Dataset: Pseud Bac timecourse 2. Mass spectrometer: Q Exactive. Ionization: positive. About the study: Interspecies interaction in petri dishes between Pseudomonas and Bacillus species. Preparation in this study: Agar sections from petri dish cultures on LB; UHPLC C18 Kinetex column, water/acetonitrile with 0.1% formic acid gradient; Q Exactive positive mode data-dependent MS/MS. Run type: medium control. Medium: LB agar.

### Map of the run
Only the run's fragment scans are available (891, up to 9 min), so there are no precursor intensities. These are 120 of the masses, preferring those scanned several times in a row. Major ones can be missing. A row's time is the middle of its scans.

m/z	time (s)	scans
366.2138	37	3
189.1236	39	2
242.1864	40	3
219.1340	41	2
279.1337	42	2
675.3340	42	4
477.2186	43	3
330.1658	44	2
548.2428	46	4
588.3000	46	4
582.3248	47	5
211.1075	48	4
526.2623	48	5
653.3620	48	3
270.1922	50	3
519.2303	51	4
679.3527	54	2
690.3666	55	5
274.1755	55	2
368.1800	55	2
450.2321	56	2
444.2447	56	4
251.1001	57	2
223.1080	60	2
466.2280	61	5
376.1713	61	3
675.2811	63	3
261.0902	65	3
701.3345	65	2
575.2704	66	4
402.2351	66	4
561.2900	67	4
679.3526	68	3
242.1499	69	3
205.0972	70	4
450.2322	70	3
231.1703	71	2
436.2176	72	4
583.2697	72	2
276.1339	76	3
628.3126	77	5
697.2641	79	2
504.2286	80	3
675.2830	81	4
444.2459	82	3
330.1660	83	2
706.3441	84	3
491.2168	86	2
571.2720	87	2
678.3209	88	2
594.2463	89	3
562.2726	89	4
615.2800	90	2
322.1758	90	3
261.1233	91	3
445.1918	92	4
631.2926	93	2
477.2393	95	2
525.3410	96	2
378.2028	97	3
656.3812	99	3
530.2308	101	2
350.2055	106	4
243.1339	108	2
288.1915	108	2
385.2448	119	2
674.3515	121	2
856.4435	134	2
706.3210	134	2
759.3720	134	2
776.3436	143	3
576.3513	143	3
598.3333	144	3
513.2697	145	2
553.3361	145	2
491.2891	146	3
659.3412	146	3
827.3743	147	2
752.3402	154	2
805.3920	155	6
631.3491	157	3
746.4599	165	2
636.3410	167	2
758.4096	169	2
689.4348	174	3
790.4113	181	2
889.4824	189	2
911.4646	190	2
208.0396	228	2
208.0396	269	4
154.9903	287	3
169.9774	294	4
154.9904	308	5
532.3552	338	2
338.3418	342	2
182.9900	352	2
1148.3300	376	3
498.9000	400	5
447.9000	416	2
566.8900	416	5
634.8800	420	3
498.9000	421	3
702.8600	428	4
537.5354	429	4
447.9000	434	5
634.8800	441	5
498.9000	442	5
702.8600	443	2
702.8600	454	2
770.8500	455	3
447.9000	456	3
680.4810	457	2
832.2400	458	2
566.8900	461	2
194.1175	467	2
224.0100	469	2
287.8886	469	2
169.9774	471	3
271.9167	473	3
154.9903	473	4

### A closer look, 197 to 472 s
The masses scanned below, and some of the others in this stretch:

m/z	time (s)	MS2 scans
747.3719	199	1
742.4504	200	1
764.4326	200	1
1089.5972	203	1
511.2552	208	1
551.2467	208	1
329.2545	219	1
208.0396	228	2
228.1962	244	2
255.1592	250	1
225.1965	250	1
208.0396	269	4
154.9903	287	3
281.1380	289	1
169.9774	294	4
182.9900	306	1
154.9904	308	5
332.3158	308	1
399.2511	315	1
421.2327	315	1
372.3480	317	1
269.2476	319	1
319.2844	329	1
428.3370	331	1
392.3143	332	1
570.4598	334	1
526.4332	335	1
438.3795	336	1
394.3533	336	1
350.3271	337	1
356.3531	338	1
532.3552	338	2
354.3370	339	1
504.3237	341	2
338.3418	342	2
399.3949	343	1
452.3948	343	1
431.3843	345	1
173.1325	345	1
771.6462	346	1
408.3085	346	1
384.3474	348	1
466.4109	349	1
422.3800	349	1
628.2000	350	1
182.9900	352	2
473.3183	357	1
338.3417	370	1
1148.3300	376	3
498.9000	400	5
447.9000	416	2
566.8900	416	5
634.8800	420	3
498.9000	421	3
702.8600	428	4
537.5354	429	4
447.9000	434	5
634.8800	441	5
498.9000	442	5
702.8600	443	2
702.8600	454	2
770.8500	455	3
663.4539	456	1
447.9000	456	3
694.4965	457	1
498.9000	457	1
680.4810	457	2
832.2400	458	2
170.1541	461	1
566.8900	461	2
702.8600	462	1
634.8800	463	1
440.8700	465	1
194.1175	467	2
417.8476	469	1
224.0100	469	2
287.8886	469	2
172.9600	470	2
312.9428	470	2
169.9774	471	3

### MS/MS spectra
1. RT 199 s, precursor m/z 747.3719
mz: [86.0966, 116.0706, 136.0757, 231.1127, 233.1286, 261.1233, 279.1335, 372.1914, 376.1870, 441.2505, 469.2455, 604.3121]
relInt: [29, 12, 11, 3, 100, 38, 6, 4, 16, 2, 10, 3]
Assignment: Ion C39H51N6O9+, likely [M+H]+ of C39H50N6O9; structure open. Confidence 0.97. Likely class: Polypeptides.
Structure candidates for C39H50N6O9 [M+H]+, most likely first: 0.18 CC(C)CC(NC(=O)C(Cc1ccccc1)NC(=O)C1CCC(=O)N1)C(=O)N1CCCC1C(=O)NC(Cc1ccc(O)cc1)C(=O)N1CCCC1C(=O)O (in silico); 0.82 none of these

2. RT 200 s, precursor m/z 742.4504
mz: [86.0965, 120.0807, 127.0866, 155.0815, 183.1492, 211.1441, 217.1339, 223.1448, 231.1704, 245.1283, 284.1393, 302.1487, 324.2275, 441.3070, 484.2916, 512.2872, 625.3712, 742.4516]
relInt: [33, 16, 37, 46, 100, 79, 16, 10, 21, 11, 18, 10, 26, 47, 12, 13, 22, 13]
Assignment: Ion C38H60N7O8+, likely [M+H]+ of C38H59N7O8; structure open. Confidence 0.97.
Structure candidates for C38H59N7O8 [M+H]+, most likely first: 0.48 CCC(C)C(NC(=O)C(NC(=O)C1CCCN1C(=O)C(Cc1ccccc1)NC(=O)C1CCCN1C(=O)CN)C(C)CC)C(=O)NC(C(=O)O)C(C)C; 0.12 CCC(C)C(NC(=O)C1CCCN1C(=O)C(Cc1ccccc1)NC(=O)C1CCCN1C(=O)CN)C(=O)NC(CC(C)C)C(=O)NC(C(=O)O)C(C)C; 0.40 none of these

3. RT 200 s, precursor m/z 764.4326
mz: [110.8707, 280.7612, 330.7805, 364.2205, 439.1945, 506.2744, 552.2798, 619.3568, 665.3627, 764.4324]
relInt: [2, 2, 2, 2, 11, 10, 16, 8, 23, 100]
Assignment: Appears at about the same time as scan 2, and together they fit one molecule, C38H59N7O8, as [M+H]+ there and [M+Na]+ here. Tentatively CCC(C)C(NC(=O)C(NC(=O)C1CCCN1C(=O)C(Cc1ccccc1)NC(=O)C1CCCN1C(=O)CN)C(C)CC)C(=O)NC(C(=O)O)C(C)C or a related isomer (C38H59N7O8, [M+Na]+). Confidence 0.52. Likely class: Polypeptides.
Structure candidates for C38H59N7O8 [M+Na]+, most likely first: 0.34 CCC(C)C(NC(=O)C(NC(=O)C1CCCN1C(=O)C(Cc1ccccc1)NC(=O)C1CCCN1C(=O)CN)C(C)CC)C(=O)NC(C(=O)O)C(C)C; 0.16 CCC(C)C(NC(=O)C1CCCN1C(=O)C(Cc1ccccc1)NC(=O)C1CCCN1C(=O)CN)C(=O)NC(CC(C)C)C(=O)NC(C(=O)O)C(C)C; 0.50 none of these

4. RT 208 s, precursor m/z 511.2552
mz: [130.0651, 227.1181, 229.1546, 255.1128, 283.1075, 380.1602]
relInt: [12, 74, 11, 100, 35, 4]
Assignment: Ion C27H35N4O6+, likely [M+H]+ of C27H34N4O6; structure open. Confidence 0.95.

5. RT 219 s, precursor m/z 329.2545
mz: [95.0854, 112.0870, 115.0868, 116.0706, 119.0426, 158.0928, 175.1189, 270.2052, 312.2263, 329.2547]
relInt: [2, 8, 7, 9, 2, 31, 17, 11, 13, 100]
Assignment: Ion C16H33N4O3+, likely [M+H]+ of C16H32N4O3; structure open. Confidence 0.99. Likely class: Carboxylic acids and derivatives.

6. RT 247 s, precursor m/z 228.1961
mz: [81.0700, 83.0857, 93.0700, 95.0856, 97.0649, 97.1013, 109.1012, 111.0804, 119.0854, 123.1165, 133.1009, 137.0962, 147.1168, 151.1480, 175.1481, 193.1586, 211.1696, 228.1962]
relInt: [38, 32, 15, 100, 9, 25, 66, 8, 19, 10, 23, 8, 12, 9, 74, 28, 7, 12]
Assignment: The ion is C13H26NO2+. Confidence 1.00. Likely class: Fatty Acyls.

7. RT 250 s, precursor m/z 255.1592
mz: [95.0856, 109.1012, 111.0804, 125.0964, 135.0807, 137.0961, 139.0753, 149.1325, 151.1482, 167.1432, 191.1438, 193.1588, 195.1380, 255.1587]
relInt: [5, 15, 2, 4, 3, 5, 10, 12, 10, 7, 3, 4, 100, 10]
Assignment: The ion is C14H23O4+. Confidence 0.99.

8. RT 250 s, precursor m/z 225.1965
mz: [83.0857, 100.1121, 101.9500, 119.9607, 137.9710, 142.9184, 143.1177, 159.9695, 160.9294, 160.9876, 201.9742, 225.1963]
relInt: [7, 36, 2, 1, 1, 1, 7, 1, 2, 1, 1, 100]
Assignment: C13H24N2O, seen as [M+H]+; assigned to Dicyclohexylurea, O=C(NC1CCCCC1)NC1CCCCC1. Confidence 0.96. Likely class: Organic carbonic acids and derivatives.
Structure candidates for C13H24N2O [M+H]+, most likely first: 0.96 Dicyclohexylurea, O=C(NC1CCCCC1)NC1CCCCC1; 0.04 none of these

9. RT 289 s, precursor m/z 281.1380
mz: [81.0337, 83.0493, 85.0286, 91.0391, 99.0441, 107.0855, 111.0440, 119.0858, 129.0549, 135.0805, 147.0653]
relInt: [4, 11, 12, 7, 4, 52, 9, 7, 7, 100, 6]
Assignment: The ion is C15H21O5+. Confidence 0.99.
Structure candidates for C15H22O6 [M+H-H2O]+, most likely first: 0.09 Cc1ccc(C2OC(CO)C(O)C(C(O)CO)O2)cc1C; 0.05 Cc1ccc(C2OCC(O)C(C(O)C(O)CO)O2)c(C)c1; 0.86 none of these

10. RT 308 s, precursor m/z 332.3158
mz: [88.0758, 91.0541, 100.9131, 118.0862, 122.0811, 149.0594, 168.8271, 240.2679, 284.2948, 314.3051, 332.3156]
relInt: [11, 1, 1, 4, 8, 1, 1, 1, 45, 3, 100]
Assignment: Ion C19H42NO3+, likely [M+H]+ of C19H41NO3; structure open. Confidence 0.77.
Structure candidates for C19H41NO3 [M+H]+, most likely first: 0.20 CCCCCCCCCCCCCCC[N+]([O-])(CCO)CCO (in silico); 0.80 none of these

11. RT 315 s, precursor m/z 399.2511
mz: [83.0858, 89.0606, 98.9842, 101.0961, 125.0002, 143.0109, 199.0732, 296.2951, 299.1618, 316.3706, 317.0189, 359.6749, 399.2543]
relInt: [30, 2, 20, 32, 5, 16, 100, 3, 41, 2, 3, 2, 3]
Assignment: C18H39O7P, seen as [M+H]+. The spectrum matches Tri(butoxyethyl)phosphate, CCCCOCCOP(=O)(OCCOCCCC)OCCOCCCC (MSI level 2).

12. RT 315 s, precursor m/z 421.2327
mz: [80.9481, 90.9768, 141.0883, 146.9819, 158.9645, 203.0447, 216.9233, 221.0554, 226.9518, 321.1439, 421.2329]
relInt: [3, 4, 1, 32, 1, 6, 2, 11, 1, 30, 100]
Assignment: Appears at about the same time as scan 11, and the two masses fit one molecule, C18H39O7P, as [M+H]+ there and [M+Na]+ here. That would make the ion C18H39NaO7P+.
Structure candidates for C18H39O7P [M+Na]+, most likely first: 0.17 Tri(butoxyethyl)phosphate, CCCCOCCOP(=O)(OCCOCCCC)OCCOCCCC; 0.83 none of these

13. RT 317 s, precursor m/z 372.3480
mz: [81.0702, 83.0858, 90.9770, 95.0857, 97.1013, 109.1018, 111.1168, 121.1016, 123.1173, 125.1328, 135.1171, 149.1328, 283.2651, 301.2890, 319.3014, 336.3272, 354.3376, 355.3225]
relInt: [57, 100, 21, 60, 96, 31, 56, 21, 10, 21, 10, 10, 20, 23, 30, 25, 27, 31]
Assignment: The ion is C22H46NO3+. Confidence 1.00.

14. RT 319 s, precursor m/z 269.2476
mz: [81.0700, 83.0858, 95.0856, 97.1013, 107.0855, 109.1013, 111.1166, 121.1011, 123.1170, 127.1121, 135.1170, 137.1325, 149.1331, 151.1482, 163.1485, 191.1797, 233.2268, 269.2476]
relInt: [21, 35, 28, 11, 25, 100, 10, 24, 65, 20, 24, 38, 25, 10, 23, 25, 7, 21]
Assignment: Ion C17H33O2+, likely [M+H]+ of C17H32O2; structure open. Confidence 0.84.
Structure candidates for C17H32O2 [M+H]+, most likely first: 0.16 CC(O)CC1C(C)(O)CCC2C(C)(C)CCCC21C; 0.84 none of these

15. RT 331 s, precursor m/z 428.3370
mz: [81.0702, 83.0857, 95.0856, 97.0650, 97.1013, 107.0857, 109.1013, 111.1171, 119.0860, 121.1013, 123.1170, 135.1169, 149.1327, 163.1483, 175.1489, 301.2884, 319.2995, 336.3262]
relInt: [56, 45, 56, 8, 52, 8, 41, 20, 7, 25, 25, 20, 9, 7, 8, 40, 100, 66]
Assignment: The ion is C24H46NO5+. Confidence 0.96.

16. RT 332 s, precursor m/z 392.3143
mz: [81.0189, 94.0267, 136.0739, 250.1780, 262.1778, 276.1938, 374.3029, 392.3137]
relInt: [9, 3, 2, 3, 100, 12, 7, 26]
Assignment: Ranked ion formulas (unconfirmed): C22H43NNaO3+ 0.11.

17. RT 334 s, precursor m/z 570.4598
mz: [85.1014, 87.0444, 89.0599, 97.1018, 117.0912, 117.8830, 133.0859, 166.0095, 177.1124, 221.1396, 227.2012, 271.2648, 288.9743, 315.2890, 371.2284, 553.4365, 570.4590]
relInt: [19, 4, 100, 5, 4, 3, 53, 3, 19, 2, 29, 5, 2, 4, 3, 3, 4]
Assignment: Ion C29H64NO9+, likely [M+NH4]+ of C29H60O9; structure open. Confidence 0.96.

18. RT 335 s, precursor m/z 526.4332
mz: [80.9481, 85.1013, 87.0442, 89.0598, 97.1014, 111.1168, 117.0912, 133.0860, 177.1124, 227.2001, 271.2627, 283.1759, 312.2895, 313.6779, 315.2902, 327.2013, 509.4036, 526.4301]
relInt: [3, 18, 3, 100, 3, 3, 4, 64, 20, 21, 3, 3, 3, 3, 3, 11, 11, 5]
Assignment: Ion C27H60NO8+, likely [M+NH4]+ of C27H56O8; structure open. Confidence 0.95. Likely class: Organooxygen compounds.
Structure candidates for C27H56O8 [M+NH4]+, most likely first: 0.45 CCCCCCCCCCCCCOCCOCCOCCOCCOCCOCCOCCO; 0.06 CC(C)CCCCCCCCCCOCCOCCOCCOCCOCCOCCOCCO; 0.49 none of these

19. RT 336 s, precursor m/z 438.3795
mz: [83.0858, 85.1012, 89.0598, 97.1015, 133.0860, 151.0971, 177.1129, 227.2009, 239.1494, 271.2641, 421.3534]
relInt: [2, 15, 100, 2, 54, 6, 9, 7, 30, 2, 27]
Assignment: Ion C23H52NO6+, likely [M+NH4]+ of C23H48O6; structure open. Confidence 0.98.

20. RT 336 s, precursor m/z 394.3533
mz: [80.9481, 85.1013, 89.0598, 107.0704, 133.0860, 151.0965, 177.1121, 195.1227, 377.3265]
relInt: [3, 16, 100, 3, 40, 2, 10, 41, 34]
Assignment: Ion C21H48NO5+, likely [M+NH4]+ of C21H44O5; structure open. Confidence 0.94. Likely class: Organooxygen compounds.
Structure candidates for C21H44O5 [M+NH4]+, most likely first: 0.13 2-[2-[2-(2-tridecoxyethoxy)ethoxy]ethoxy]ethanol, CCCCCCCCCCCCCOCCOCCOCCOCCO; 0.06 2-[2-[2-(2-tridecan-7-yloxyethoxy)ethoxy]ethoxy]ethanol, CCCCCCC(CCCCCC)OCCOCCOCCOCCO; 0.04 CCCCCCCCCCCC(C)OCCOCCOCCOCCO (in silico); 0.77 none of these

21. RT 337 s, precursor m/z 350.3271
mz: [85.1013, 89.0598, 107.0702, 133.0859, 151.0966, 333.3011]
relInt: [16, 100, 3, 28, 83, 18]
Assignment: Ion C19H44NO4+, likely [M+NH4]+ of C19H40O4; structure open. Confidence 0.93. Likely class: Organooxygen compounds.
Structure candidates for C19H40O4 [M+NH4]+, most likely first: 0.50 2-[2-(2-tridecoxyethoxy)ethoxy]ethanol, CCCCCCCCCCCCCOCCOCCOCCO; 0.09 2-[2-(2-tridecan-2-yloxyethoxy)ethoxy]ethanol, CCCCCCCCCCCC(C)OCCOCCOCCO; 0.41 none of these

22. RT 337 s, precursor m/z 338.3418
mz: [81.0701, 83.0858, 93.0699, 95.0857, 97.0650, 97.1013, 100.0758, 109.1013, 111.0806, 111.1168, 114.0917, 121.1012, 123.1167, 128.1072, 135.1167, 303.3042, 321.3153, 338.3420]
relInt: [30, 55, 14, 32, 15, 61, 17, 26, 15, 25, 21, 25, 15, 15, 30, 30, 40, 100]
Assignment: The ion is C22H44NO+. Confidence 1.00. Likely class: Fatty Acyls.

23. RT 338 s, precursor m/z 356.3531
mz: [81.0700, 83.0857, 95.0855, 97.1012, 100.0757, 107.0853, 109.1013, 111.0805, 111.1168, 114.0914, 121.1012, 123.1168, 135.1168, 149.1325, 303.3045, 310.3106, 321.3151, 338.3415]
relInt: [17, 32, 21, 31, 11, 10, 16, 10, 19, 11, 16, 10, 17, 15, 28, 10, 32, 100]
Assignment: The ion is C22H46NO2+. Confidence 1.00. Likely class: Fatty Acyls.

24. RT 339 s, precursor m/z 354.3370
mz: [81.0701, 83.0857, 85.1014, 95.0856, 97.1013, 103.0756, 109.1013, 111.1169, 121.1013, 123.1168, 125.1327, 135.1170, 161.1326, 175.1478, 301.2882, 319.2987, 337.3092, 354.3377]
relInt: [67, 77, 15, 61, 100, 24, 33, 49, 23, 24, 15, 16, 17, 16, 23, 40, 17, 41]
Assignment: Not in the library, but it fragments like a known compound (NCCCCCCCCCCCCCCCC(=O)C1CCCCC1) offset by +15.9949 = +O. Likely C22H43NO2, observed as [M+H]+. The scaffold is a hypothesis.

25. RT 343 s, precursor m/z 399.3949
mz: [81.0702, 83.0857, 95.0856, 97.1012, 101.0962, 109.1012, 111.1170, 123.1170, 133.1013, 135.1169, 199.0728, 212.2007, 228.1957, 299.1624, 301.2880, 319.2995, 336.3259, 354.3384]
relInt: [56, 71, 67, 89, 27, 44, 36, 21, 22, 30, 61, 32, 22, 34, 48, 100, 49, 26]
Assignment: Precursor loses C2H7N to 354.3384. Low-mass fragments fit 109.1012 C8H13+, 97.1012 C7H13+, 95.0856 C7H11+, 83.0857 C6H11+, 81.0702 C6H9+. Ranked ion formulas (unconfirmed): C24H51N2O2+ 0.25.

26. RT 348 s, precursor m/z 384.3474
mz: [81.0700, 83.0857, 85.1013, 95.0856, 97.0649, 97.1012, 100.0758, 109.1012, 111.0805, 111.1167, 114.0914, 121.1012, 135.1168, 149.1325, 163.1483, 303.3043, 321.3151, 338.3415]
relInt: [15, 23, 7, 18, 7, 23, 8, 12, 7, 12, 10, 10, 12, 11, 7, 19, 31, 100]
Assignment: Ion C23H46NO3+, likely [M+H]+ of C23H45NO3; structure open. Confidence 0.98.
Structure candidates for C23H45NO3 [M+H]+, most likely first: 0.14 23-amino-23-oxotricosanoic acid, NC(=O)CCCCCCCCCCCCCCCCCCCCCC(=O)O; 0.86 none of these

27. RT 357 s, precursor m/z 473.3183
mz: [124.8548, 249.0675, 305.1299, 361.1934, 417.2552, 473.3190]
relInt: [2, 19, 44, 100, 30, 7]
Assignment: Ion C29H46O3P+, likely [M+H]+ of C29H45O3P; structure open. Confidence 0.92. Likely class: Benzene and substituted derivatives.
Structure candidates for C29H45O3P [M+H]+, most likely first: 0.25 CC(C)(C)c1ccc(OP(C)(=O)Oc2ccc(C(C)(C)C)cc2C(C)(C)C)c(C(C)(C)C)c1; 0.14 bis(2,4-ditert-butylphenyl) methyl phosphite, COP(Oc1ccc(C(C)(C)C)cc1C(C)(C)C)Oc1ccc(C(C)(C)C)cc1C(C)(C)C; 0.11 Cc1cc(C(C)(C)C)c(OP(O)Oc2ccc(C(C)(C)C)cc2C(C)(C)C)c(C(C)(C)C)c1; 0.50 none of these

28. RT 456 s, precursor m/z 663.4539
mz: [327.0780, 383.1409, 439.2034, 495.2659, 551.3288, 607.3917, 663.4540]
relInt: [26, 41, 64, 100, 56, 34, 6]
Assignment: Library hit: Tris(2,4-di-tert-butylphenyl)phosphate; C42H63O4P; [M+H]+; CC(C)(C)c1ccc(OP(=O)(Oc2ccc(C(C)(C)C)cc2C(C)(C)C)Oc2ccc(C(C)(C)C)cc2C(C)(C)C)c(C(C)(C)C)c1.

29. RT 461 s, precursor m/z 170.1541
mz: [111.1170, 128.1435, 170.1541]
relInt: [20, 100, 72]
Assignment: Ion C10H20NO+, likely [M+H]+ of C10H19NO; structure open. Confidence 0.92.

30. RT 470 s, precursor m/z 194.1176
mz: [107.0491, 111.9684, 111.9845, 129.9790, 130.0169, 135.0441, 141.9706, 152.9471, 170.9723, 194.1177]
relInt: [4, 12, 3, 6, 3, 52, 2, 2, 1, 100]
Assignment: The ion is C11H16NO2+. Confidence 1.00.
Structure candidates for C11H16NO2 [M]+, most likely first: 0.37 (4-carboxyphenyl)methyl-trimethylazanium, C[N+](C)(C)Cc1ccc(C(=O)O)cc1; 0.63 none of these

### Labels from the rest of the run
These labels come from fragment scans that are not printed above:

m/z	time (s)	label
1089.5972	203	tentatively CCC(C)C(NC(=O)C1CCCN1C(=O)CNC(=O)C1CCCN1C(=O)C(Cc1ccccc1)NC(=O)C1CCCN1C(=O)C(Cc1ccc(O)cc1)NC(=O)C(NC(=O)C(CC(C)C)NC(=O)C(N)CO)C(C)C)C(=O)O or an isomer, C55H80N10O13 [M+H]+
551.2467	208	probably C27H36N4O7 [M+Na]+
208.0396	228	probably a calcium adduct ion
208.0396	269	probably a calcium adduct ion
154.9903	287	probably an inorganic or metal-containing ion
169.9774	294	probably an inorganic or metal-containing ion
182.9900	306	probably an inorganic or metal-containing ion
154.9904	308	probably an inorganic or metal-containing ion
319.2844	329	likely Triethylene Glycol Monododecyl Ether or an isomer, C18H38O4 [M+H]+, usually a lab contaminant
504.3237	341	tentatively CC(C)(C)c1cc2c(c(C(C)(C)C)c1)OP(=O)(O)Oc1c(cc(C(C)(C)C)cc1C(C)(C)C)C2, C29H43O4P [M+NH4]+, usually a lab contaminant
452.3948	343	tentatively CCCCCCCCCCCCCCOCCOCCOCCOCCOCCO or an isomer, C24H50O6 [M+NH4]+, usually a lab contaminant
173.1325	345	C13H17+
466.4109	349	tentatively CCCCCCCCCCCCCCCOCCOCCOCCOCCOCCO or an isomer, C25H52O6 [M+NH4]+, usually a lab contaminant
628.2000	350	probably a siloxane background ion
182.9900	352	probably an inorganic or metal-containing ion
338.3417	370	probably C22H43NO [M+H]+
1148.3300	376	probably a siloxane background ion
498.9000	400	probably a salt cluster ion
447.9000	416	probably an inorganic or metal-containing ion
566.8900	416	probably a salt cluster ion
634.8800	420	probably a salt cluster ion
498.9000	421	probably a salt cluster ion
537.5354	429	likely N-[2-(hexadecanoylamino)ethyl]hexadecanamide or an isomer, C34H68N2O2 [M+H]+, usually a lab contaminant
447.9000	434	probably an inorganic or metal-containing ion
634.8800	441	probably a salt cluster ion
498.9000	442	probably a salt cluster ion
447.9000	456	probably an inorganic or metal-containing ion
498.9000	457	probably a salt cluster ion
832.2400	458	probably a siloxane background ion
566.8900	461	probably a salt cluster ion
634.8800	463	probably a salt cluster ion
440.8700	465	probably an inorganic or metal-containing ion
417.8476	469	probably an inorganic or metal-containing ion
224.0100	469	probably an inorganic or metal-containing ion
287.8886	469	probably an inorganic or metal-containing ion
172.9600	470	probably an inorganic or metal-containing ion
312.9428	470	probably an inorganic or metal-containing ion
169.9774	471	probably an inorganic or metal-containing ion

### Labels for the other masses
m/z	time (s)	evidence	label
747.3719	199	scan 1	probably C39H50N6O9 [M+H]+
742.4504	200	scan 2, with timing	probably [M+H]+ of the molecule that gives 764.4326 (C38H59N7O8)
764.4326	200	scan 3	tentatively CCC(C)C(NC(=O)C(NC(=O)C1CCCN1C(=O)C(Cc1ccccc1)NC(=O)C1CCCN1C(=O)CN)C(C)CC)C(=O)NC(C(=O)O)C(C)C or an isomer, C38H59N7O8 [M+Na]+
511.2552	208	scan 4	probably C27H34N4O6 [M+H]+
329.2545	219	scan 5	probably C16H32N4O3 [M+H]+
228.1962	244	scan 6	C13H26NO2+
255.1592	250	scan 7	C14H23O4+
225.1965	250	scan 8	Dicyclohexylurea, C13H24N2O [M+H]+, usually a lab contaminant
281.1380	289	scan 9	C15H21O5+
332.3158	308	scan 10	probably C19H41NO3 [M+H]+
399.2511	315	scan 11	putatively Tri(butoxyethyl)phosphate, C18H39O7P [M+H]+, usually a lab contaminant
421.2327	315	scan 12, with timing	probably [M+Na]+ of the molecule that gives 399.2511 (putatively Tri(butoxyethyl)phosphate), usually a lab contaminant
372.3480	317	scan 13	C22H46NO3+
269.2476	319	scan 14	probably C17H32O2 [M+H]+
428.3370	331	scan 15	C24H46NO5+
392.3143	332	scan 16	unknown
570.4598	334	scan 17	probably C29H60O9 [M+NH4]+, in a PEG-type series, so probably a contaminant
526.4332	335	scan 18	probably C27H56O8 [M+NH4]+, in a PEG-type series, so probably a contaminant
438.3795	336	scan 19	probably C23H48O6 [M+NH4]+, in a PEG-type series, so probably a contaminant
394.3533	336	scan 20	probably C21H44O5 [M+NH4]+, in a PEG-type series, so probably a contaminant
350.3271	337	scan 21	probably C19H40O4 [M+NH4]+, in a PEG-type series, so probably a contaminant
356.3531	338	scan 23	C22H46NO2+
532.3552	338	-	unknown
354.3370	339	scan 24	probably C22H43NO2 [M+H]+
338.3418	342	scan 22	C22H44NO+
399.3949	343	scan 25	unknown
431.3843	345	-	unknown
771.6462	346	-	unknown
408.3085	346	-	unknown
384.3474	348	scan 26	probably C23H45NO3 [M+H]+
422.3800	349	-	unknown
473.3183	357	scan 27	probably C29H45O3P [M+H]+
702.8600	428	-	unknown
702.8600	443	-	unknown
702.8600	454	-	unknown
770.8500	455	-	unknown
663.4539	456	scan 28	putatively Tris(2,4-di-tert-butylphenyl)phosphate, C42H63O4P [M+H]+, usually a lab contaminant
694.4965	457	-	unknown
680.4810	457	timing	probably [M+NH4]+ of the molecule that gives 663.4539 (putatively Tris(2,4-di-tert-butylphenyl)phosphate), usually a lab contaminant
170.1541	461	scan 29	probably C10H19NO [M+H]+
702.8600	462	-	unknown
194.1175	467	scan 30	C11H16NO2+

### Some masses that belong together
- At 200 s, 2 masses probably come from one molecule, tentatively CCC(C)C(NC(=O)C(NC(=O)C1CCCN1C(=O)C(Cc1ccccc1)NC(=O)C1CCCN1C(=O)CN)C(C)CC)C(=O)NC(C(=O)O)C(C)C or an isomer (C38H59N7O8): 764.4326 [M+Na]+ and 742.4504 [M+H]+.
- At 315 s, 2 masses probably come from one molecule, putatively Tri(butoxyethyl)phosphate (C18H39O7P), usually a lab contaminant: 399.2511 [M+H]+ and 421.2327 [M+Na]+.
- At 456 s, 2 masses probably come from one molecule, putatively Tris(2,4-di-tert-butylphenyl)phosphate (C42H63O4P), usually a lab contaminant: 663.4539 [M+H]+ and 680.4810 [M+NH4]+.